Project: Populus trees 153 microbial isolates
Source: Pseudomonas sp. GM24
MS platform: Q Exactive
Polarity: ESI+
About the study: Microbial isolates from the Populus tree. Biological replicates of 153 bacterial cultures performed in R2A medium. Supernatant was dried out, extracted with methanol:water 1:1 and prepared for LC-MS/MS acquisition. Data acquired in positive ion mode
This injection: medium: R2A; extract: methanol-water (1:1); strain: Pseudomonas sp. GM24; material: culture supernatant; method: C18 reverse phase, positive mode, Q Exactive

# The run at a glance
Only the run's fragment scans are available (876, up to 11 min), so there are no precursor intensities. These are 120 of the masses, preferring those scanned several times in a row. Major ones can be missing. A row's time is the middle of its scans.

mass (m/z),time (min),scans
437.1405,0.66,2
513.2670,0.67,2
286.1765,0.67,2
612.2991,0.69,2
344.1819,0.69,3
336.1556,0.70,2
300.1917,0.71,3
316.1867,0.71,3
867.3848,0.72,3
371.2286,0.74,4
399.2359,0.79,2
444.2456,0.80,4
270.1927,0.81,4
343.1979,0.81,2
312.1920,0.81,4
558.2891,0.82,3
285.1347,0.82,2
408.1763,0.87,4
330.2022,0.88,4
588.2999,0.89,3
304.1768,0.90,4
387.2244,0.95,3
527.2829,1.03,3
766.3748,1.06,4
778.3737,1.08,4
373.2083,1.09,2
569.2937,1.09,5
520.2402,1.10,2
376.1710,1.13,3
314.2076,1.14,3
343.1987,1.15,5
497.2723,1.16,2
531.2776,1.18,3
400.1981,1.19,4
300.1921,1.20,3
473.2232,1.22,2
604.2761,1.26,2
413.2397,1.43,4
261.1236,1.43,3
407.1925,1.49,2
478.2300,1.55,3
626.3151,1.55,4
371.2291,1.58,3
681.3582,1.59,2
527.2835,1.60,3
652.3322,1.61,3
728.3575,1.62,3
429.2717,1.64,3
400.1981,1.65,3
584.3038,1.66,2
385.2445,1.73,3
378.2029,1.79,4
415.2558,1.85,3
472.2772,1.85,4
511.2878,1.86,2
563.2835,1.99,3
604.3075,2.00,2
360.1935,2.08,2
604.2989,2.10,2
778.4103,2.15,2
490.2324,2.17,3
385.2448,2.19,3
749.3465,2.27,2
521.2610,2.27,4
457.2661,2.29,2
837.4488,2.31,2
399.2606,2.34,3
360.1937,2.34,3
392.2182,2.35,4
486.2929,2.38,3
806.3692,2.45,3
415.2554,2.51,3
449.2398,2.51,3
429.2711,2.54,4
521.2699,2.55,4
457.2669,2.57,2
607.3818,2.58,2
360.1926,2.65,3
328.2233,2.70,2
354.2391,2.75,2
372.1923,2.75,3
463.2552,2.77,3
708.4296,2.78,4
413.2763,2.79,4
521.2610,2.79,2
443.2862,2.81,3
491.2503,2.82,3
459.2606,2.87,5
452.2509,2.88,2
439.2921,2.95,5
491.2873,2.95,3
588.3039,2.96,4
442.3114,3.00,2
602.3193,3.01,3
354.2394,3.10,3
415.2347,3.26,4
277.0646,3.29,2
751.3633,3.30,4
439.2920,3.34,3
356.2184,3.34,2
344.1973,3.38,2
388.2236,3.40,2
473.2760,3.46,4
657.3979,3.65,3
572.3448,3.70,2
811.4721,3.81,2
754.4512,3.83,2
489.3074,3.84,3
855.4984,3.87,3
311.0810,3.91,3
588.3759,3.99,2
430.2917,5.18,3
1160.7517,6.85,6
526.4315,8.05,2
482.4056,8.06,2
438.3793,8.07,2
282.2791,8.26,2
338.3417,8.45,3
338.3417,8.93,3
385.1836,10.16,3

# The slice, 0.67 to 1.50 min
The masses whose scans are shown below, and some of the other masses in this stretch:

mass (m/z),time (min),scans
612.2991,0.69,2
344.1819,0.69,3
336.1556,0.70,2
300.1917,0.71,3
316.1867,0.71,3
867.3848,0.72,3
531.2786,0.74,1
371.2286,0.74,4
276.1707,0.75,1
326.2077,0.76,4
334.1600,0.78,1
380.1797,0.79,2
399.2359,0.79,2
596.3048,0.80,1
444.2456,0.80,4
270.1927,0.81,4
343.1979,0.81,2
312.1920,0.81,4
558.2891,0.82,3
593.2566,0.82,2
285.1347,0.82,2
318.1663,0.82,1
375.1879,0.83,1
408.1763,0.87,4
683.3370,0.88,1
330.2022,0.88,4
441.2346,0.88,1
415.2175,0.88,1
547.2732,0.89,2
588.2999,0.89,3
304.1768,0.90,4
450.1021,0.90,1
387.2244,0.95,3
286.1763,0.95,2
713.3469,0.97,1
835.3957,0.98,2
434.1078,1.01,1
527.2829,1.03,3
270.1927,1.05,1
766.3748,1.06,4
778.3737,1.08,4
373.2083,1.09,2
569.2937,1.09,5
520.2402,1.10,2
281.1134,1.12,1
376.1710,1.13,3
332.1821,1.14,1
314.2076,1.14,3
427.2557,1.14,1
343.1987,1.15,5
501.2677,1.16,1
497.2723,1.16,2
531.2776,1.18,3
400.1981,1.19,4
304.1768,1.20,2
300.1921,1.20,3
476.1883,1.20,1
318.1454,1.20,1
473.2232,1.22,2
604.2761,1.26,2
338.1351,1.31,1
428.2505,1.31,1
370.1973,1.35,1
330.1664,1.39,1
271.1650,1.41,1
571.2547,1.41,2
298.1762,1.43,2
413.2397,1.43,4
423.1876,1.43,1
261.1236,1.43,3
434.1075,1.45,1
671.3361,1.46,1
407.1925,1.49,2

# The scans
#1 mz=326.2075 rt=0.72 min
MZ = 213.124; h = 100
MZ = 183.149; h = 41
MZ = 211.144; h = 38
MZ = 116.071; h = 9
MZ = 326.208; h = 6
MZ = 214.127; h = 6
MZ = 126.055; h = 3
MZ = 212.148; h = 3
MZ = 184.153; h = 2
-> Likely formula C16H27N3O4 ([M+H]+, ion C16H28N3O4+). Estimated probability 1.00. Likely class: Polypeptides.
Peaks:
  116.071 C5H10NO2+
  183.149 C10H19N2O+
  211.144 C11H19N2O2+
  213.124 C10H17N2O3+
  326.208 precursor
Chance of each structure for C16H27N3O4 [M+H]+:
  47% Ile-Pro-Pro, CCC(C)C(N)C(=O)N1CCCC1C(=O)N1CCCC1C(=O)O
  32% Leu-Pro-Pro, CC(C)CC(N)C(=O)N1CCCC1C(=O)N1CCCC1C(=O)O
  21% something else

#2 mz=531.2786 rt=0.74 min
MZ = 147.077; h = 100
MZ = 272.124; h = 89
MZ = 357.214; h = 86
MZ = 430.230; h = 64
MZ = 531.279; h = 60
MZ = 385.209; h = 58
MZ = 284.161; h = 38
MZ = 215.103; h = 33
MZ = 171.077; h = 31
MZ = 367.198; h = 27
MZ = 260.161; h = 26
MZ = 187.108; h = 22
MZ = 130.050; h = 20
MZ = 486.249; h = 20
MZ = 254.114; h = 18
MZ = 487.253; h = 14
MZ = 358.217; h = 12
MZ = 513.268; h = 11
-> Likely formula C22H38N6O9 ([M+H]+, ion C22H39N6O9+). Estimated probability 0.97.
Peaks:
  130.050 C5H8NO3+
  147.077 C5H11N2O3+
  171.077 C7H11N2O3+
  187.108 C8H15N2O3+
  215.103 C9H15N2O4+
  254.114 C11H16N3O4+
  260.161 C11H22N3O4+
  272.124 C11H18N3O5+
  284.161 C13H22N3O4+
  357.214 C16H29N4O5+
  367.198 C17H27N4O5+
  385.209 C17H29N4O6+
  430.230 C18H32N5O7+
  513.268 C22H37N6O8+ (H2O lost)
  531.279 precursor

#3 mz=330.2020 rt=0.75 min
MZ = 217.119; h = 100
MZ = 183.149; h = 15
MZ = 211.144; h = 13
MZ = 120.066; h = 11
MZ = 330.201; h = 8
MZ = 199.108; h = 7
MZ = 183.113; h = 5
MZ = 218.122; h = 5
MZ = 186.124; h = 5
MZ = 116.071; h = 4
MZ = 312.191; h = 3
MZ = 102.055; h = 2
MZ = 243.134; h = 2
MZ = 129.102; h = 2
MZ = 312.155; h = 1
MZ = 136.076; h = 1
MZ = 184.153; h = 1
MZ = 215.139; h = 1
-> Likely formula C15H27N3O5 ([M+H]+, ion C15H28N3O5+). Estimated probability 0.97. Likely class: Carboxylic acids and derivatives.
Peaks:
  120.066 C4H10NO3+
  183.113 C9H15N2O2+
  183.149 C10H19N2O+
  186.124 C8H16N3O2+
  199.108 C9H15N2O3+
  211.144 C11H19N2O2+
  217.119 C9H17N2O4+
  330.201 precursor

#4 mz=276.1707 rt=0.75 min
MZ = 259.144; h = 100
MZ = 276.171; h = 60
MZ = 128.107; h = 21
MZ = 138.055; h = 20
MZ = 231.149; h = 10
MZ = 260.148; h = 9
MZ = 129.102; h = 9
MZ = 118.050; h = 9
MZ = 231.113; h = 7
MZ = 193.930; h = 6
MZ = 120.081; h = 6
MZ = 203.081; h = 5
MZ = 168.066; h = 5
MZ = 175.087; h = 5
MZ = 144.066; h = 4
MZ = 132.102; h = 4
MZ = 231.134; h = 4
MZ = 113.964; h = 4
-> Composition C15H22N3O2+; not identified further. Estimated probability 0.99. Likely class: Carboxylic acids and derivatives. May be an in-source fragment.
Peaks:
  120.081 C8H10N+
  128.107 C7H14NO+
  138.055 C7H8NO2+
  175.087 C10H11N2O+
  203.081 C11H11N2O2+ (C4H11N lost)
  231.113 C13H15N2O2+ (C2H7N lost)
  231.149 C14H19N2O+ (CH3NO lost)
  259.144 C15H19N2O2+ (NH3 lost)
  276.171 precursor

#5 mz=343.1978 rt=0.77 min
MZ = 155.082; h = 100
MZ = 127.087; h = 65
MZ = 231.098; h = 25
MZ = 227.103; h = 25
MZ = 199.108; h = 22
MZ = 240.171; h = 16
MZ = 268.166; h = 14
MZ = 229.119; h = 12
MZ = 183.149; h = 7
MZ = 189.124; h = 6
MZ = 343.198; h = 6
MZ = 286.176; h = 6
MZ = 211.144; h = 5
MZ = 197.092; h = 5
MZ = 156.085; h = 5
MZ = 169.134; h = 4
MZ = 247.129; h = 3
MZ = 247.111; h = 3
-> Likely formula C15H26N4O5 ([M+H]+, ion C15H27N4O5+). Estimated probability 1.00.
Peaks:
  127.087 C6H11N2O+
  155.082 C7H11N2O2+
  183.149 C10H19N2O+
  189.124 C8H17N2O3+
  197.092 C9H13N2O3+
  199.108 C9H15N2O3+
  211.144 C11H19N2O2+
  227.103 C10H15N2O4+
  229.119 C10H17N2O4+
  231.098 C9H15N2O5+
  240.171 C12H22N3O2+
  268.166 C13H22N3O3+ (C2H5NO2 lost)
  286.176 C13H24N3O4+ (C2H3NO lost)
  343.198 precursor

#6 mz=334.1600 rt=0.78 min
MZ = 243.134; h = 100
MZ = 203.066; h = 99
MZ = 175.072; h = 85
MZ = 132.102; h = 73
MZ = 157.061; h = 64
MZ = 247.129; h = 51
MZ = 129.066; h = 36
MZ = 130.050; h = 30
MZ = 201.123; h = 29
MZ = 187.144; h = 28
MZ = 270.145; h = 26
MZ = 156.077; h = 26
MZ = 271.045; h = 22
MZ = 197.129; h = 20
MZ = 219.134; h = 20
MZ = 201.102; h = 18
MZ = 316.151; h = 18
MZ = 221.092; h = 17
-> Likely formula C13H23N3O7 ([M+H]+, ion C13H24N3O7+). Estimated probability 0.99.
Peaks:
  129.066 C5H9N2O2+
  130.050 C5H8NO3+
  132.102 C6H14NO2+
  156.077 C6H10N3O2+
  157.061 C6H9N2O3+
  175.072 C6H11N2O4+
  187.144 C9H19N2O2+
  197.129 C10H17N2O2+
  201.102 C12H13N2O+
  201.123 C9H17N2O3+
  203.066 C7H11N2O5+
  219.134 C9H19N2O4+
  221.092 C11H13N2O3+
  243.134 C11H19N2O4+ (C2H5NO3 lost)
  247.129 C10H19N2O5+ (C3H5NO2 lost)
  270.145 C12H20N3O4+ (CH2O2 + H2O lost)
  316.151 C13H22N3O6+ (H2O lost)

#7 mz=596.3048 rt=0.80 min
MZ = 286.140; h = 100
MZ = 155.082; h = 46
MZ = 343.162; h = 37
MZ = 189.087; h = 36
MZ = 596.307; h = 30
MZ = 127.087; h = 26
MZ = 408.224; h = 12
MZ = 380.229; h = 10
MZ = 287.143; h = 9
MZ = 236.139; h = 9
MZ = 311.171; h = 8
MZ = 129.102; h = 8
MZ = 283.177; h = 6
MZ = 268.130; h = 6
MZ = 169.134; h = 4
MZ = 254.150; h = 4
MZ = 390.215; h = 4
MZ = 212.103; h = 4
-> Likely formula C26H41N7O9 ([M+H]+, ion C26H42N7O9+). Estimated probability 0.83.
Peaks:
  127.087 C6H11N2O+
  155.082 C7H11N2O2+
  169.134 C9H17N2O+
  189.087 C7H13N2O4+
  236.139 C12H18N3O2+
  254.150 C12H20N3O3+
  268.130 C12H18N3O4+
  283.177 C13H23N4O3+
  286.140 C12H20N3O5+
  343.162 C14H23N4O6+
  390.215 C19H28N5O4+
  596.307 precursor
Chance of each structure for C26H41N7O9 [M+H]+:
  13% CC(C)C(NC(=O)C1CCCN1C(=O)CN)C(=O)NCC(=O)N1CCCC1C(=O)N1CC(O)CC1C(=O)NCC(=O)O (in silico)
  87% something else

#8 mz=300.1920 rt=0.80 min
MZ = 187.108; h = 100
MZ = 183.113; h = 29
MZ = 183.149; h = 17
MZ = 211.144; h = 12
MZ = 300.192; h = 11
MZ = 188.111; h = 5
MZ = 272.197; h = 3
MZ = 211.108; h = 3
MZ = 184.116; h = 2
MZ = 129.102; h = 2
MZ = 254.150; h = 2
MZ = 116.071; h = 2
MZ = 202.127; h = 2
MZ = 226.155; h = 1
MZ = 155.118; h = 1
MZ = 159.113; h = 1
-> Likely formula C14H25N3O4 ([M+H]+, ion C14H26N3O4+). Estimated probability 0.99.
Peaks:
  183.113 C9H15N2O2+
  183.149 C10H19N2O+
  187.108 C8H15N2O3+
  211.144 C11H19N2O2+ (C3H7NO2 lost)
  300.192 precursor
Chance of each structure for C14H25N3O4 [M+H]+:
  8% Ile-Pro-Ala, CCC(C)C(N)C(=O)N1CCCC1C(=O)NC(C)C(=O)O
  4% Leu-Pro-Ala, CC(C)CC(N)C(=O)N1CCCC1C(=O)NC(C)C(=O)O
  88% something else

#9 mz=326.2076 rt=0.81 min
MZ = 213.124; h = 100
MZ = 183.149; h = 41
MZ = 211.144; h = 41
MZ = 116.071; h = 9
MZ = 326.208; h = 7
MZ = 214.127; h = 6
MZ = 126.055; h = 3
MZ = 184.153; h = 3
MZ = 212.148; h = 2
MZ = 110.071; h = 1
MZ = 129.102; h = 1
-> Likely formula C16H27N3O4 ([M+H]+, ion C16H28N3O4+). Estimated probability 1.00. Likely class: Polypeptides.
Peaks:
  116.071 C5H10NO2+
  183.149 C10H19N2O+
  211.144 C11H19N2O2+
  213.124 C10H17N2O3+
  326.208 precursor
Chance of each structure for C16H27N3O4 [M+H]+:
  47% Ile-Pro-Pro, CCC(C)C(N)C(=O)N1CCCC1C(=O)N1CCCC1C(=O)O
  32% Leu-Pro-Pro, CC(C)CC(N)C(=O)N1CCCC1C(=O)N1CCCC1C(=O)O
  21% something else

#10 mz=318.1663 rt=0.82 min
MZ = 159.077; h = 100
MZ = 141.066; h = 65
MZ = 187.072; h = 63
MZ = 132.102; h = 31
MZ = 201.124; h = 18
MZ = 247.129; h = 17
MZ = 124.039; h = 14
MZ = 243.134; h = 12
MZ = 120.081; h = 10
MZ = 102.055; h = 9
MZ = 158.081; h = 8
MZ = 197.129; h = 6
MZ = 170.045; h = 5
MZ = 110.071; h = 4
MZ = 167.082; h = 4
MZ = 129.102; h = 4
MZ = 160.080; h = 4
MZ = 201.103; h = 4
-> Likely formula C13H23N3O6 ([M+H]+, ion C13H24N3O6+). Estimated probability 1.00.
Peaks:
  102.055 C4H8NO2+
  110.071 C5H8N3+
  120.081 C8H10N+
  124.039 C6H6NO2+
  132.102 C6H14NO2+
  141.066 C6H9N2O2+
  158.081 C7H12NO3+
  159.077 C6H11N2O3+
  167.082 C8H11N2O2+
  170.045 C7H8NO4+
  187.072 C7H11N2O4+
  197.129 C10H17N2O2+
  201.124 C9H17N2O3+
  243.134 C11H19N2O4+ (C2H5NO2 lost)
  247.129 C10H19N2O5+ (C3H5NO lost)

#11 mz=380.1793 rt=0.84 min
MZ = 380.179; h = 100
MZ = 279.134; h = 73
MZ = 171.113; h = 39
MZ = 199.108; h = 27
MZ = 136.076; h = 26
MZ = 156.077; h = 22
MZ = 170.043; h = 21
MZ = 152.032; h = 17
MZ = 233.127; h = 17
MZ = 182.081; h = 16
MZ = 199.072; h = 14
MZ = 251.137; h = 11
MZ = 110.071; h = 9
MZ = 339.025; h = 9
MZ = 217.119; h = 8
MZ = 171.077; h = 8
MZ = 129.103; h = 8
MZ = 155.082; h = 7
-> Ion formula probably C13H26N5O8+. May be an in-source fragment. Estimated probability 0.81.
Peaks:
  110.071 C5H8N3+
  136.076 C8H10NO+
  155.082 C7H11N2O2+
  156.077 C6H10N3O2+
  171.077 C7H11N2O3+
  171.113 C8H15N2O2+
  182.081 C9H12NO3+
  199.072 C8H11N2O4+
  199.108 C9H15N2O3+
  217.119 C9H17N2O4+
  380.179 precursor

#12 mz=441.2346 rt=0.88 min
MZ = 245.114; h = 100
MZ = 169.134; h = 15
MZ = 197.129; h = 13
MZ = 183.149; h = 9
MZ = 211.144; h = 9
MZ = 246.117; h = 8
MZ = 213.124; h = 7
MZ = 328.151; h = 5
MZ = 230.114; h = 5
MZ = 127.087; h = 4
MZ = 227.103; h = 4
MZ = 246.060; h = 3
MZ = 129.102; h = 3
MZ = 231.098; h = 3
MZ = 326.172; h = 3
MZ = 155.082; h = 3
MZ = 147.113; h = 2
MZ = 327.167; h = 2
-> Likely formula C20H32N4O7 ([M+H]+, ion C20H33N4O7+). Estimated probability 0.99.
Peaks:
  127.087 C6H11N2O+
  169.134 C9H17N2O+
  183.149 C10H19N2O+
  197.129 C10H17N2O2+
  211.144 C11H19N2O2+
  213.124 C10H17N2O3+
  227.103 C10H15N2O4+
  230.114 C9H16N3O4+
  245.114 C10H17N2O5+
  328.151 C14H22N3O6+

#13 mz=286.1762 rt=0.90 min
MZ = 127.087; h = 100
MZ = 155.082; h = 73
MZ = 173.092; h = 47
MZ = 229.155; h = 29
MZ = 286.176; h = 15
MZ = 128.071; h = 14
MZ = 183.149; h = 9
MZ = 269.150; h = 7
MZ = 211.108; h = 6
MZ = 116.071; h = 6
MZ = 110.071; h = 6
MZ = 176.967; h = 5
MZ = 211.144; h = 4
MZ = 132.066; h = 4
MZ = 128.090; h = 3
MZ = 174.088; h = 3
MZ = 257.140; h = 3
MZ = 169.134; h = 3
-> Likely formula C13H23N3O4 ([M+H]+, ion C13H24N3O4+). Estimated probability 0.95.
Peaks:
  110.071 C5H8N3+
  116.071 C5H10NO2+
  127.087 C6H11N2O+
  128.071 C6H10NO2+
  155.082 C7H11N2O2+
  173.092 C7H13N2O3+
  183.149 C10H19N2O+
  211.108 C10H15N2O3+ (C3H9NO lost)
  211.144 C11H19N2O2+ (C2H5NO2 lost)
  229.155 C11H21N2O3+ (C2H3NO lost)
  269.150 C13H21N2O4+ (NH3 lost)
  286.176 precursor
Chance of each structure for C13H23N3O4 [M+H]+:
  20% Gly-Pro-Ile, CCC(C)C(NC(=O)C1CCCN1C(=O)CN)C(=O)O
  17% Gly-Pro-Leu, CC(C)CC(NC(=O)C1CCCN1C(=O)CN)C(=O)O
  63% something else

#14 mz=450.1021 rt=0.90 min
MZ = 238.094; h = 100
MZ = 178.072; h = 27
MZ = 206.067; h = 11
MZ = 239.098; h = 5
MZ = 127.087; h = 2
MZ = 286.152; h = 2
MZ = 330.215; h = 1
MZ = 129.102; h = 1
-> Composition C14H21N5O10P+; not identified further. Estimated probability 0.94.
Peaks:
  178.072 C7H8N5O+
  206.067 C8H8N5O2+
  238.094 C9H12N5O3+

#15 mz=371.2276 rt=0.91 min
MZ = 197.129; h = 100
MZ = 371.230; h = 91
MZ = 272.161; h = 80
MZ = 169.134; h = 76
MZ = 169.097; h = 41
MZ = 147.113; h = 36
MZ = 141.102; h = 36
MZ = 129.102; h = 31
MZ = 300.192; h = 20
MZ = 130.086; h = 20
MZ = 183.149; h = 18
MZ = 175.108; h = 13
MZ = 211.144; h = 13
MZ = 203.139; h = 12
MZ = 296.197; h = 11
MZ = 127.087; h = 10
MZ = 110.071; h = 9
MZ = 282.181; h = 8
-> Likely formula C17H30N4O5 ([M+H]+, ion C17H31N4O5+). Estimated probability 0.96.
Peaks:
  110.071 C5H8N3+
  127.087 C6H11N2O+
  130.086 C6H12NO2+
  141.102 C7H13N2O+
  147.113 C6H15N2O2+
  169.097 C8H13N2O2+
  169.134 C9H17N2O+
  175.108 C7H15N2O3+
  183.149 C10H19N2O+
  197.129 C10H17N2O2+
  203.139 C9H19N2O3+
  211.144 C11H19N2O2+
  272.161 C12H22N3O4+ (C5H9NO lost)
  282.181 C14H24N3O3+ (C3H7NO2 lost)
  296.197 C15H26N3O3+ (C2H5NO2 lost)
  300.192 C14H26N3O4+ (C3H5NO lost)
  371.230 precursor

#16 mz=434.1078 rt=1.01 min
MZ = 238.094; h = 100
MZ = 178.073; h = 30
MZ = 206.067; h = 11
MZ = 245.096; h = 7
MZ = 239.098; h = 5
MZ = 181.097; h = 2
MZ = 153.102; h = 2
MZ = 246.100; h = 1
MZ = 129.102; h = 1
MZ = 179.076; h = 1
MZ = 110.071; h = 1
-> Likely formula C14H20N5O9P ([M+H]+, ion C14H21N5O9P+). Estimated probability 0.96.
Peaks:
  178.073 C7H8N5O+
  206.067 C8H8N5O2+
  238.094 C9H12N5O3+
Chance of each structure for C14H20N5O9P [M+H]+:
  20% COC(=O)C(C)Nc1nc2c(ncn2C2CC(O)C(COP(=O)(O)O)O2)c(=O)[nH]1 (in silico)
  80% something else

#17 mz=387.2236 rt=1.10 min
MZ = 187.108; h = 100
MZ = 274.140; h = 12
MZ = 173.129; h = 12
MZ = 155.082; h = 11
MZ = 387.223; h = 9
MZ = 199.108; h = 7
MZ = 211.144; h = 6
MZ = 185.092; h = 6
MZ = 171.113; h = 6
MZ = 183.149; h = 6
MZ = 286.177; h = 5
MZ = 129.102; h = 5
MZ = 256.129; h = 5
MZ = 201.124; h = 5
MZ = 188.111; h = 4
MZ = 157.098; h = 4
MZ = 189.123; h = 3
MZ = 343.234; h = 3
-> Likely formula C17H30N4O6 ([M+H]+, ion C17H31N4O6+). Estimated probability 0.98.
Peaks:
  155.082 C7H11N2O2+
  171.113 C8H15N2O2+
  173.129 C8H17N2O2+
  183.149 C10H19N2O+
  185.092 C8H13N2O3+
  187.108 C8H15N2O3+
  199.108 C9H15N2O3+
  201.124 C9H17N2O3+
  211.144 C11H19N2O2+
  256.129 C11H18N3O4+
  274.140 C11H20N3O5+
  286.177 C13H24N3O4+
  387.223 precursor

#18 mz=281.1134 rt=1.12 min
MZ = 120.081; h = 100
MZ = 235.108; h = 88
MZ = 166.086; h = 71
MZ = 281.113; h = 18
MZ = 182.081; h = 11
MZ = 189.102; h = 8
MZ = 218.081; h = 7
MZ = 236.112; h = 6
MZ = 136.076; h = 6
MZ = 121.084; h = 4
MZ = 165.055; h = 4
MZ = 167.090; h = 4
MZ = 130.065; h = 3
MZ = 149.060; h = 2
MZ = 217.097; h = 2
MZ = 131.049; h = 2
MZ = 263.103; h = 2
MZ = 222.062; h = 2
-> [M+H]+ of C13H16N2O5. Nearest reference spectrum Asp-Phe, NC(CC(=O)O)C(O)=NC(Cc1ccccc1)C(=O)O; the fit is partial, so an isomer is as likely.
Peaks:
  120.081 C8H10N+
  130.065 C9H8N+
  131.049 C9H7O+
  149.060 C9H9O2+
  166.086 C9H12NO2+
  217.097 C12H13N2O2+ (CH2O2 + H2O lost)
  235.108 C12H15N2O3+ (CH2O2 lost)
  281.113 precursor

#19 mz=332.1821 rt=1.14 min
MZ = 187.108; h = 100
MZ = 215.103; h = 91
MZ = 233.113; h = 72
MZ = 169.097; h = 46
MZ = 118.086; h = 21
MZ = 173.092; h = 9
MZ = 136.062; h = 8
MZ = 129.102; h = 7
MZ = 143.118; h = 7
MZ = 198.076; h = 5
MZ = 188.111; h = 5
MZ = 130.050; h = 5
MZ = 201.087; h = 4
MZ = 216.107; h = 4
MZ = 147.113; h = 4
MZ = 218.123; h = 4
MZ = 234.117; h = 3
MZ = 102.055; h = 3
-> Likely formula C14H25N3O6 ([M+H]+, ion C14H26N3O6+). Estimated probability 0.98.
Peaks:
  118.086 C5H12NO2+
  130.050 C5H8NO3+
  143.118 C7H15N2O+
  169.097 C8H13N2O2+
  173.092 C7H13N2O3+
  187.108 C8H15N2O3+
  198.076 C9H12NO4+
  201.087 C8H13N2O4+
  215.103 C9H15N2O4+
  233.113 C9H17N2O5+ (C5H9NO lost)

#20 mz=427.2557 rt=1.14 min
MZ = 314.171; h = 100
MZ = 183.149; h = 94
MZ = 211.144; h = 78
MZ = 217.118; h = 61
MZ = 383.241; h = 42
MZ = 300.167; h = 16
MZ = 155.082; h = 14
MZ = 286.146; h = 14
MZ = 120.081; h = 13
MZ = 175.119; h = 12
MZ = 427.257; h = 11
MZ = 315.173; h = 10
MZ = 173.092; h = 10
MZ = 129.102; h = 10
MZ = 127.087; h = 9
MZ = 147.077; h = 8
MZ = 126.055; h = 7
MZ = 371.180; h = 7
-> Likely formula C20H34N4O6 ([M+H]+, ion C20H35N4O6+). Estimated probability 0.99. Likely class: Polypeptides.
Peaks:
  120.081 C8H10N+
  126.055 C6H8NO2+
  127.087 C6H11N2O+
  147.077 C5H11N2O3+
  155.082 C7H11N2O2+
  173.092 C7H13N2O3+
  175.119 C6H15N4O2+
  183.149 C10H19N2O+
  211.144 C11H19N2O2+
  217.118 C9H17N2O4+
  314.171 C14H24N3O5+
  383.241 C19H33N3O5+•
  427.257 precursor

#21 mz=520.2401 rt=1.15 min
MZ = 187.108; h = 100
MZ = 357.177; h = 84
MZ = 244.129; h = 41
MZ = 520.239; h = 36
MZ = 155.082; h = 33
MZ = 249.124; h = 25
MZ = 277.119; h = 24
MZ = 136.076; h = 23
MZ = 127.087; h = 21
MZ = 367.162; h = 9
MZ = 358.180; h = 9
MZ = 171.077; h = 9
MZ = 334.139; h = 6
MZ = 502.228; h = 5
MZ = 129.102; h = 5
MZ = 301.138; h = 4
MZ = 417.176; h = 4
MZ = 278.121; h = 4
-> Likely formula C24H33N5O8 ([M+H]+, ion C24H34N5O8+). Estimated probability 1.00.
Peaks:
  127.087 C6H11N2O+
  136.076 C8H10NO+
  155.082 C7H11N2O2+
  171.077 C7H11N2O3+
  187.108 C8H15N2O3+
  244.129 C10H18N3O4+
  249.124 C13H17N2O3+
  277.119 C14H17N2O4+
  334.139 C16H20N3O5+
  357.177 C15H25N4O6+
  367.162 C16H23N4O6+
  417.176 C20H25N4O6+
  502.228 C24H32N5O7+ (H2O lost)
  520.239 precursor

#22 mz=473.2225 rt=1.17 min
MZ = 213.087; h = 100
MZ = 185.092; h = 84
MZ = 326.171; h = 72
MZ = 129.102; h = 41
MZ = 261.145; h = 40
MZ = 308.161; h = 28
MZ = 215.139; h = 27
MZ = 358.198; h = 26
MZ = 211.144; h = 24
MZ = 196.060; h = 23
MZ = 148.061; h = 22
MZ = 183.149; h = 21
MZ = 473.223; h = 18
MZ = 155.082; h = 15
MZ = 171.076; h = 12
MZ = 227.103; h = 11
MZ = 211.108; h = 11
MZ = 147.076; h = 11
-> Likely formula C20H32N4O9 ([M+H]+, ion C20H33N4O9+). Estimated probability 0.97.
Peaks:
  147.076 C5H11N2O3+
  148.061 C5H10NO4+
  155.082 C7H11N2O2+
  171.076 C7H11N2O3+
  183.149 C10H19N2O+
  185.092 C8H13N2O3+
  196.060 C9H10NO4+
  211.108 C10H15N2O3+
  211.144 C11H19N2O2+
  213.087 C9H13N2O4+
  215.139 C10H19N2O3+
  227.103 C10H15N2O4+
  261.145 C11H21N2O5+
  308.161 C15H22N3O4+
  326.171 C15H24N3O5+
  358.198 C16H28N3O6+
  473.223 precursor

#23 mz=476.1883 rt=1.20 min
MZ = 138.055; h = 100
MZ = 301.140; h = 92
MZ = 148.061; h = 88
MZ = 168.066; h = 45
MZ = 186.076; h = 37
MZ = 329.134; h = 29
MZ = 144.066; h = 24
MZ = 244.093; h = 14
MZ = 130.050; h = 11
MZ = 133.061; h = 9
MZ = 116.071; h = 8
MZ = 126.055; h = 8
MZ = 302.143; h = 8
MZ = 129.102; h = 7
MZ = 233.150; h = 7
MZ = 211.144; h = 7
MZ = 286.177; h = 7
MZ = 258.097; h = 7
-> Level 3: C19H29N3O11 | [M+H]+ | (anNAM)-Ae or isomer | C(CCC(=O)O)(NC(=O)C(C)NC(=O)C(C)OC1C(O)C2COC(O2)C1NC(C)=O)C(=O)O.
Peaks:
  116.071 C5H10NO2+
  126.055 C6H8NO2+
  130.050 C5H8NO3+
  138.055 C7H8NO2+
  144.066 C6H10NO3+
  148.061 C5H10NO4+
  168.066 C8H10NO3+
  186.076 C8H12NO4+
  258.097 C11H16NO6+
  301.140 C13H21N2O6+
  329.134 C14H21N2O7+

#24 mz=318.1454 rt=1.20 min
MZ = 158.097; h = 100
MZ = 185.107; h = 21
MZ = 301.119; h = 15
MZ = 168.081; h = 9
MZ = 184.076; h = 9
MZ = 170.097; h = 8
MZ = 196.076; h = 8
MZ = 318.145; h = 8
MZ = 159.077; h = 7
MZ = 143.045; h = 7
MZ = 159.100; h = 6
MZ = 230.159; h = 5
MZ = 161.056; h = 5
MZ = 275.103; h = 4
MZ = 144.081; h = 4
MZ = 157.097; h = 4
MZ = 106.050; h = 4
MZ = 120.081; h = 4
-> Likely formula C16H19N3O4 ([M+H]+, ion C16H20N3O4+). Estimated probability 0.99.
Peaks:
  106.050 C3H8NO3+
  143.045 C5H7N2O3+
  144.081 C10H10N+
  157.097 C7H13N2O2+
  158.097 C11H12N+
  159.077 C6H11N2O3+
  161.056 C5H9N2O4+
  168.081 C12H10N+
  170.097 C12H12N+
  184.076 C12H10NO+
  185.107 C12H13N2+
  196.076 C13H10NO+
  275.103 C14H15N2O4+ (C2H5N lost)
  301.119 C16H17N2O4+ (NH3 lost)
  318.145 precursor
Chance of each structure for C16H19N3O4 [M+H]+:
  14% CC1NC(C(=O)NC(CO)C(=O)O)Cc2c1[nH]c1ccccc21 (in silico)
  86% something else

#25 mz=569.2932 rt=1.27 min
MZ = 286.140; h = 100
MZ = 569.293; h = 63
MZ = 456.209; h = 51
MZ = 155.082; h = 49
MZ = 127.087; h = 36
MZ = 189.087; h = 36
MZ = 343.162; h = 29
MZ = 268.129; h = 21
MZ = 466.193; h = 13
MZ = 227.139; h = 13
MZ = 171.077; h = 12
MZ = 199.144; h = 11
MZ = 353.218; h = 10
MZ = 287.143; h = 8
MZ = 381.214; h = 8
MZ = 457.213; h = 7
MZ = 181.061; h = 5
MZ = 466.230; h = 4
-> Likely formula C25H40N6O9 ([M+H]+, ion C25H41N6O9+). Estimated probability 0.97.
Peaks:
  127.087 C6H11N2O+
  155.082 C7H11N2O2+
  171.077 C7H11N2O3+
  181.061 C8H9N2O3+
  189.087 C7H13N2O4+
  199.144 C10H19N2O2+
  227.139 C11H19N2O3+
  268.129 C12H18N3O4+
  286.140 C12H20N3O5+
  343.162 C14H23N4O6+
  456.209 C19H30N5O8+
  466.193 C20H28N5O8+
  466.230 C21H32N5O7+
  569.293 precursor

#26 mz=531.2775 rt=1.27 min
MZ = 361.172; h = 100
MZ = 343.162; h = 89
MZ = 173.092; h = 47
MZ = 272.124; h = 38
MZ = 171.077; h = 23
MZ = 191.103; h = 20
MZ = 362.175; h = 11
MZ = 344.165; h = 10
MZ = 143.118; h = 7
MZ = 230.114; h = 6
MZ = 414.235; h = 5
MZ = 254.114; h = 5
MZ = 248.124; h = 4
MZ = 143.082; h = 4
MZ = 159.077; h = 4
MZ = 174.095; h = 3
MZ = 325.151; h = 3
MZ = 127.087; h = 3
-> Likely formula C22H38N6O9 ([M+H]+, ion C22H39N6O9+). Estimated probability 0.91.
Peaks:
  143.118 C7H15N2O+
  171.077 C7H11N2O3+
  173.092 C7H13N2O3+
  191.103 C7H15N2O4+
  230.114 C9H16N3O4+
  248.124 C9H18N3O5+
  254.114 C11H16N3O4+
  272.124 C11H18N3O5+
  343.162 C14H23N4O6+
  361.172 C14H25N4O7+
  414.235 C18H32N5O6+

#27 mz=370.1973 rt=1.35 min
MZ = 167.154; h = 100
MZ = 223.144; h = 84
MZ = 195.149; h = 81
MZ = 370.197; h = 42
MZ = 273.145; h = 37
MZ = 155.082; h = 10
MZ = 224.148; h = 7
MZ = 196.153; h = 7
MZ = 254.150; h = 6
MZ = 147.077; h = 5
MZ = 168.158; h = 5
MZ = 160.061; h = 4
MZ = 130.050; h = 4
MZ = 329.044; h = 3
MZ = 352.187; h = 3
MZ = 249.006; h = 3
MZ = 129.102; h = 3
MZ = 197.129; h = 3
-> Likely formula C17H27N3O6 ([M+H]+, ion C17H28N3O6+). Estimated probability 0.89.
Peaks:
  147.077 C5H11N2O3+
  155.082 C7H11N2O2+
  167.154 C10H19N2+
  195.149 C11H19N2O+
  223.144 C12H19N2O2+
  254.150 C12H20N3O3+
  273.145 C12H21N2O5+ (C5H7NO lost)
  370.197 precursor

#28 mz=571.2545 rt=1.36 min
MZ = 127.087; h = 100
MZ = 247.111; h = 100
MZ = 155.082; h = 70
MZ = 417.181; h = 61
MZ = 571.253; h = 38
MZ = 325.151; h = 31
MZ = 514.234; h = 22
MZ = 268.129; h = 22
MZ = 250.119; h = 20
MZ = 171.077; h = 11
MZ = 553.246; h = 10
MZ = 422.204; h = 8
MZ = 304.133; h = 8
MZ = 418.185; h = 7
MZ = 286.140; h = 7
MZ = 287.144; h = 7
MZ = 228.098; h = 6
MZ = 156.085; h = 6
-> Likely formula C24H38N6O8S ([M+H]+, ion C24H39N6O8S+). Estimated probability 0.99.
Peaks:
  127.087 C6H11N2O+
  155.082 C7H11N2O2+
  171.077 C7H11N2O3+
  228.098 C9H14N3O4+
  250.119 C12H16N3O3+
  268.129 C12H18N3O4+
  286.140 C12H20N3O5+
  325.151 C14H21N4O5+
  417.181 C17H29N4O6S+
  422.204 C19H28N5O6+
  514.234 C22H36N5O7S+ (C2H3NO lost)
  553.246 C24H37N6O7S+ (H2O lost)
  571.253 precursor
Chance of each structure for C24H38N6O8S [M+H]+:
  12% CSCCC(NC(=O)C1CCCN1C(=O)CNC(=O)C1CC(O)CN1C(=O)C1CCCN1C(=O)CN)C(=O)O (in silico)
  88% something else

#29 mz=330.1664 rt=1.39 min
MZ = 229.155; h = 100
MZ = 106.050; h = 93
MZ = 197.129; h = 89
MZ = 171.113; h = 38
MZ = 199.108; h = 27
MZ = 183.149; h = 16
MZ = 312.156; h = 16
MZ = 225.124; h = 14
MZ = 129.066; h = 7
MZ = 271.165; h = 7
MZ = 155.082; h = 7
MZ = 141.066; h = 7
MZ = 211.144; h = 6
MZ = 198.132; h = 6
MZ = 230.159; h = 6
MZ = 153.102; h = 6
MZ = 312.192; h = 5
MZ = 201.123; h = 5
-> Likely formula C14H23N3O6 ([M+H]+, ion C14H24N3O6+). Estimated probability 0.86.
Peaks:
  106.050 C3H8NO3+
  129.066 C5H9N2O2+
  141.066 C6H9N2O2+
  153.102 C8H13N2O+
  155.082 C7H11N2O2+
  171.113 C8H15N2O2+
  183.149 C10H19N2O+
  197.129 C10H17N2O2+
  199.108 C9H15N2O3+
  201.123 C9H17N2O3+
  211.144 C11H19N2O2+
  225.124 C11H17N2O3+
  229.155 C11H21N2O3+
  271.165 C13H23N2O4+ (CHNO2 lost)
  312.156 C14H22N3O5+ (H2O lost)

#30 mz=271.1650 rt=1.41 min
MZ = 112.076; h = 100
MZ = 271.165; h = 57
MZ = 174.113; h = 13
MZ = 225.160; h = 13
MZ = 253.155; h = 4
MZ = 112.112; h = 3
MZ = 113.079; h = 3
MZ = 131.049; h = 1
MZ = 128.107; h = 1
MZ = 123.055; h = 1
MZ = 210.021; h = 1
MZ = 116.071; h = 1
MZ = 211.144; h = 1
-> Likely formula C13H22N2O4 ([M+H]+, ion C13H23N2O4+). Estimated probability 0.98.
Peaks:
  112.076 C6H10NO+
  174.113 C8H16NO3+ (C5H7NO lost)
  225.160 C12H21N2O2+ (CH2O2 lost)
  271.165 precursor

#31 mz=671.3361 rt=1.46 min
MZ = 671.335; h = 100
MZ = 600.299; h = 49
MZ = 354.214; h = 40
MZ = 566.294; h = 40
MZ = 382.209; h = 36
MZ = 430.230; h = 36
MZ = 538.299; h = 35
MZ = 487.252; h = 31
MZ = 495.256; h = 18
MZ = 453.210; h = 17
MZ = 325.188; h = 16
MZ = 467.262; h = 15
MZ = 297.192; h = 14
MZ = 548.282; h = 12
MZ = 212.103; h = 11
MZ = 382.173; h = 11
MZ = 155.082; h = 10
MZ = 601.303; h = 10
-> Fragments with one fitting formula: 155.082 C7H11N2O2+. Formula: undetermined. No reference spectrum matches.

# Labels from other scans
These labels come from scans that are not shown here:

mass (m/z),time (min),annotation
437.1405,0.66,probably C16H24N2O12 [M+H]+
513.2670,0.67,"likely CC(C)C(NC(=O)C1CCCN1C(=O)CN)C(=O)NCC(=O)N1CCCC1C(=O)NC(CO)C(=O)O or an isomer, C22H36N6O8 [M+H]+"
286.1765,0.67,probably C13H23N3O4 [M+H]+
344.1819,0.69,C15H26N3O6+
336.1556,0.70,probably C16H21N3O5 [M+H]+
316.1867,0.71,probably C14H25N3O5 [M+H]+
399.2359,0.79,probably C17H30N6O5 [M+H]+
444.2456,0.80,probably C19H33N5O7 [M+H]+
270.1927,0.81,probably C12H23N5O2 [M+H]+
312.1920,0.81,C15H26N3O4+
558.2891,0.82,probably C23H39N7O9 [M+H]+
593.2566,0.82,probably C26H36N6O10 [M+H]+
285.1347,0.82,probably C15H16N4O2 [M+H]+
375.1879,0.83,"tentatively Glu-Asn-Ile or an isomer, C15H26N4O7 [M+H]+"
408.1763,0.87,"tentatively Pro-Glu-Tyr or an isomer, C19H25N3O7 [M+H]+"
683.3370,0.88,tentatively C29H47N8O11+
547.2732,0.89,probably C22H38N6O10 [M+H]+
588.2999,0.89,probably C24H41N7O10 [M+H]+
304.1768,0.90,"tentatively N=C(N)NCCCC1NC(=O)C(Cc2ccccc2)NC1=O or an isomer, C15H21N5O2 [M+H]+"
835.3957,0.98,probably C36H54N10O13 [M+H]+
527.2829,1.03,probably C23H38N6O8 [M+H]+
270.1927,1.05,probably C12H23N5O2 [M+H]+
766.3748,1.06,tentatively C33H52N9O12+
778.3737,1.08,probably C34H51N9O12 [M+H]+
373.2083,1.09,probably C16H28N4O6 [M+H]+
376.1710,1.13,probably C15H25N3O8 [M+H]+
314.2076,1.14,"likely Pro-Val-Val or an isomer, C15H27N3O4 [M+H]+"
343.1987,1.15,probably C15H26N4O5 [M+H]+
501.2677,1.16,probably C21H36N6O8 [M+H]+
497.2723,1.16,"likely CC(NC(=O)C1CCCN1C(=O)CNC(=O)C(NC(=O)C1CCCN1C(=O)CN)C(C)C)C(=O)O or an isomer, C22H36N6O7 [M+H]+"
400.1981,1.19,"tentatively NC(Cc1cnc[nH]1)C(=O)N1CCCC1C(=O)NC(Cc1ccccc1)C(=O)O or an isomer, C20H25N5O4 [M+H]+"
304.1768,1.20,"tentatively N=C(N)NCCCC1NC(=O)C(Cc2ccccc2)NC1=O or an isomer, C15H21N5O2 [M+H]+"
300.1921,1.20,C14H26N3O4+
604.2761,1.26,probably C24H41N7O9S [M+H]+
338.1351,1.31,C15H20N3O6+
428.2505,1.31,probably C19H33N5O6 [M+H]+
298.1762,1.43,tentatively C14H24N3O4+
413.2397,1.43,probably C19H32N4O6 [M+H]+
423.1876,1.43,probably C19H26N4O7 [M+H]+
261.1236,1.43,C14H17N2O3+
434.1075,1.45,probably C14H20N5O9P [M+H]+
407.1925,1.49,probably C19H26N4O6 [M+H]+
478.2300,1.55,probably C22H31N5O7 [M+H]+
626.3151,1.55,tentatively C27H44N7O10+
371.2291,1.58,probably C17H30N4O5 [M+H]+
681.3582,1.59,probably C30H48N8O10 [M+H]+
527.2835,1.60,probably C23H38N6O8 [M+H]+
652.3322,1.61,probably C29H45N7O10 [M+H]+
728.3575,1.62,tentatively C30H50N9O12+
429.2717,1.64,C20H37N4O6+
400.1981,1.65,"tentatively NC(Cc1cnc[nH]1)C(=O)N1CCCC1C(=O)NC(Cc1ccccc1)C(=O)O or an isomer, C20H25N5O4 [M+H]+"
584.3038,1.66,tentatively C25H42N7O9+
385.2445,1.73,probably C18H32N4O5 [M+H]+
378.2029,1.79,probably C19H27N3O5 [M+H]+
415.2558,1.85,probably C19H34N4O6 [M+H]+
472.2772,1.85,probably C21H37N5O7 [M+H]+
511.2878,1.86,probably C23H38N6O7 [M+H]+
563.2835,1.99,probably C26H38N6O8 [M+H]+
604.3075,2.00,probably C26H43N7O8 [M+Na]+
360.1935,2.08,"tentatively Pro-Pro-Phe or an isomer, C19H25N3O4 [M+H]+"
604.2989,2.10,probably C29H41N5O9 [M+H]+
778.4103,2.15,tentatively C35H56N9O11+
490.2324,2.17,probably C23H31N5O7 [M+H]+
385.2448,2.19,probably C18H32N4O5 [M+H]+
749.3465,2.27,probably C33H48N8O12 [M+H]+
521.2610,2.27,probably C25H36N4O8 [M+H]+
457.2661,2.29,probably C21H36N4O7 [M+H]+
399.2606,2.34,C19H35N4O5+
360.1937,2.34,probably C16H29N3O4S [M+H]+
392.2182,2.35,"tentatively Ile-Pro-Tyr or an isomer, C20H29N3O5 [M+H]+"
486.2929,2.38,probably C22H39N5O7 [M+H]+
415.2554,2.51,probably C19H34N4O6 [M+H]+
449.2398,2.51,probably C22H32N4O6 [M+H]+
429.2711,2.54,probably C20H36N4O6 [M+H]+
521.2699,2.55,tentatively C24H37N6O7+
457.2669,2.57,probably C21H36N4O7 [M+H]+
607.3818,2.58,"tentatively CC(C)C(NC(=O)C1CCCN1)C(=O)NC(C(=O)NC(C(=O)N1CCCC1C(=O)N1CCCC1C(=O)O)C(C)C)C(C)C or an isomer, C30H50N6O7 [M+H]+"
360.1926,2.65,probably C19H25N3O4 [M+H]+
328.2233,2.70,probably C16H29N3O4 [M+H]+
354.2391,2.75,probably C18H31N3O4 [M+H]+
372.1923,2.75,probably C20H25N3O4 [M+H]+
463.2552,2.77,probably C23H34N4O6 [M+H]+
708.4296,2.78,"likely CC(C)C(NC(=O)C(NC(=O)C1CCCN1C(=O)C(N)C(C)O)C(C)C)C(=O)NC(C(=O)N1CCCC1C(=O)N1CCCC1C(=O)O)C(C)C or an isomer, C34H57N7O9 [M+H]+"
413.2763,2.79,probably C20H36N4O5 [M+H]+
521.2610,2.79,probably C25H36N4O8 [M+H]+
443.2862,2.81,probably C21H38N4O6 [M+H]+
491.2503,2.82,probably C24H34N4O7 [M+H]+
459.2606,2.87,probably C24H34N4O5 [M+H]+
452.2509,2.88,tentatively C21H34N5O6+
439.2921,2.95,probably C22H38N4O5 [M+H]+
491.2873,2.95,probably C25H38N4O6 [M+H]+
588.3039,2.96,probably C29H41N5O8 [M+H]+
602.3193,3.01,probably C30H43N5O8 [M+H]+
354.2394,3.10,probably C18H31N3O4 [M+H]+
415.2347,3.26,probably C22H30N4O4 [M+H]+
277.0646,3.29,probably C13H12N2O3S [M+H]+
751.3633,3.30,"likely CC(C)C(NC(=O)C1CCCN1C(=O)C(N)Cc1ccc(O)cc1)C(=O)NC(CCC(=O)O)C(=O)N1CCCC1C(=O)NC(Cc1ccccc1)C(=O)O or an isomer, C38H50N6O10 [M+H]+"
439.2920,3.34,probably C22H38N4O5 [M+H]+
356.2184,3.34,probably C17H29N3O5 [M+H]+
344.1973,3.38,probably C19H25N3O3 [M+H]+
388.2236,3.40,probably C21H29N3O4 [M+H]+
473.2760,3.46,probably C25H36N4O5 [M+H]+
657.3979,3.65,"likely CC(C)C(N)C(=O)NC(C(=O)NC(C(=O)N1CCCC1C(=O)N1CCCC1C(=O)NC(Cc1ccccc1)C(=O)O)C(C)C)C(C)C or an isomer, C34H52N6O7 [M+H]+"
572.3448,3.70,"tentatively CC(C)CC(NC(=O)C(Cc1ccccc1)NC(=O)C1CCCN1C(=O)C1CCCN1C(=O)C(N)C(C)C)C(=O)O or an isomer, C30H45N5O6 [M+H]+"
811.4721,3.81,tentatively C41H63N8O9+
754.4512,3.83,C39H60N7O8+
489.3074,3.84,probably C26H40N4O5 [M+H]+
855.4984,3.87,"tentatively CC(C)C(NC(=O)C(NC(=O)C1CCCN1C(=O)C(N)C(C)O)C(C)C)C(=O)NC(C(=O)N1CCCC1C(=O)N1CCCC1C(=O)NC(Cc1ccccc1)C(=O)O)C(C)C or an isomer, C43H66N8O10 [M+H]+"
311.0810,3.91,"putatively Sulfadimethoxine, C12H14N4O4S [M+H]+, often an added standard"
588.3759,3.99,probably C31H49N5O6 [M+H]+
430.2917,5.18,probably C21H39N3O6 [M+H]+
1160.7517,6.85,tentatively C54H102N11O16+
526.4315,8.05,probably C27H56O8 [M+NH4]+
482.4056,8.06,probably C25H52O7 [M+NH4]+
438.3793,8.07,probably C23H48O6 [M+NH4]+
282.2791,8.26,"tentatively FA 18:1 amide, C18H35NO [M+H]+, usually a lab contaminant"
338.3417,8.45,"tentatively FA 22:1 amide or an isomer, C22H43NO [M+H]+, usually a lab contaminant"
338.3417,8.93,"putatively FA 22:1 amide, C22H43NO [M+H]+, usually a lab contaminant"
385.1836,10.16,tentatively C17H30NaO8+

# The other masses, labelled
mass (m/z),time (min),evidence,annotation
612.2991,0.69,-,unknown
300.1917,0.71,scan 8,probably C14H25N3O4 [M+H]+
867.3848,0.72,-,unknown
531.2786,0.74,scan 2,probably C22H38N6O9 [M+H]+
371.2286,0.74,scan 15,probably C17H30N4O5 [M+H]+
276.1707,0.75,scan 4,C15H22N3O2+
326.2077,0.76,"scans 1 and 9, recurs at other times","probably C16H27N3O4 [M+H]+ (perhaps background, or a peak's tail)"
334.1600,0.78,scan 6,probably C13H23N3O7 [M+H]+
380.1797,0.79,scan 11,tentatively C13H26N5O8+
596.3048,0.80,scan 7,probably C26H41N7O9 [M+H]+
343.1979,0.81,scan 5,probably C15H26N4O5 [M+H]+
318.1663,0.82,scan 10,probably C13H23N3O6 [M+H]+
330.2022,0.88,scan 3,probably C15H27N3O5 [M+H]+
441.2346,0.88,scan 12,probably C20H32N4O7 [M+H]+
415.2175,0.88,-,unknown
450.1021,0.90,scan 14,C14H21N5O10P+
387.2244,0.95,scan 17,probably C17H30N4O6 [M+H]+
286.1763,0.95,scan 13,probably C13H23N3O4 [M+H]+
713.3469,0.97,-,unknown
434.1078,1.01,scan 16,probably C14H20N5O9P [M+H]+
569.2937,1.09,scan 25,probably C25H40N6O9 [M+H]+
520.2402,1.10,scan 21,probably C24H33N5O8 [M+H]+
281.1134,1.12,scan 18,"tentatively Asp-Phe or an isomer, C13H16N2O5 [M+H]+"
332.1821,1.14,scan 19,probably C14H25N3O6 [M+H]+
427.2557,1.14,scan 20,probably C20H34N4O6 [M+H]+
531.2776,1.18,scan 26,probably C22H38N6O9 [M+H]+
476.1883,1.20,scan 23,"tentatively (anNAM)-Ae or an isomer, C19H29N3O11 [M+H]+"
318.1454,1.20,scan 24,probably C16H19N3O4 [M+H]+
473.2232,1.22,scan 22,probably C20H32N4O9 [M+H]+
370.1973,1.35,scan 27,probably C17H27N3O6 [M+H]+
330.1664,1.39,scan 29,probably C14H23N3O6 [M+H]+
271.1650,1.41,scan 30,probably C13H22N2O4 [M+H]+
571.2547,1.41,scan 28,probably C24H38N6O8S [M+H]+
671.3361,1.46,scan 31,unknown
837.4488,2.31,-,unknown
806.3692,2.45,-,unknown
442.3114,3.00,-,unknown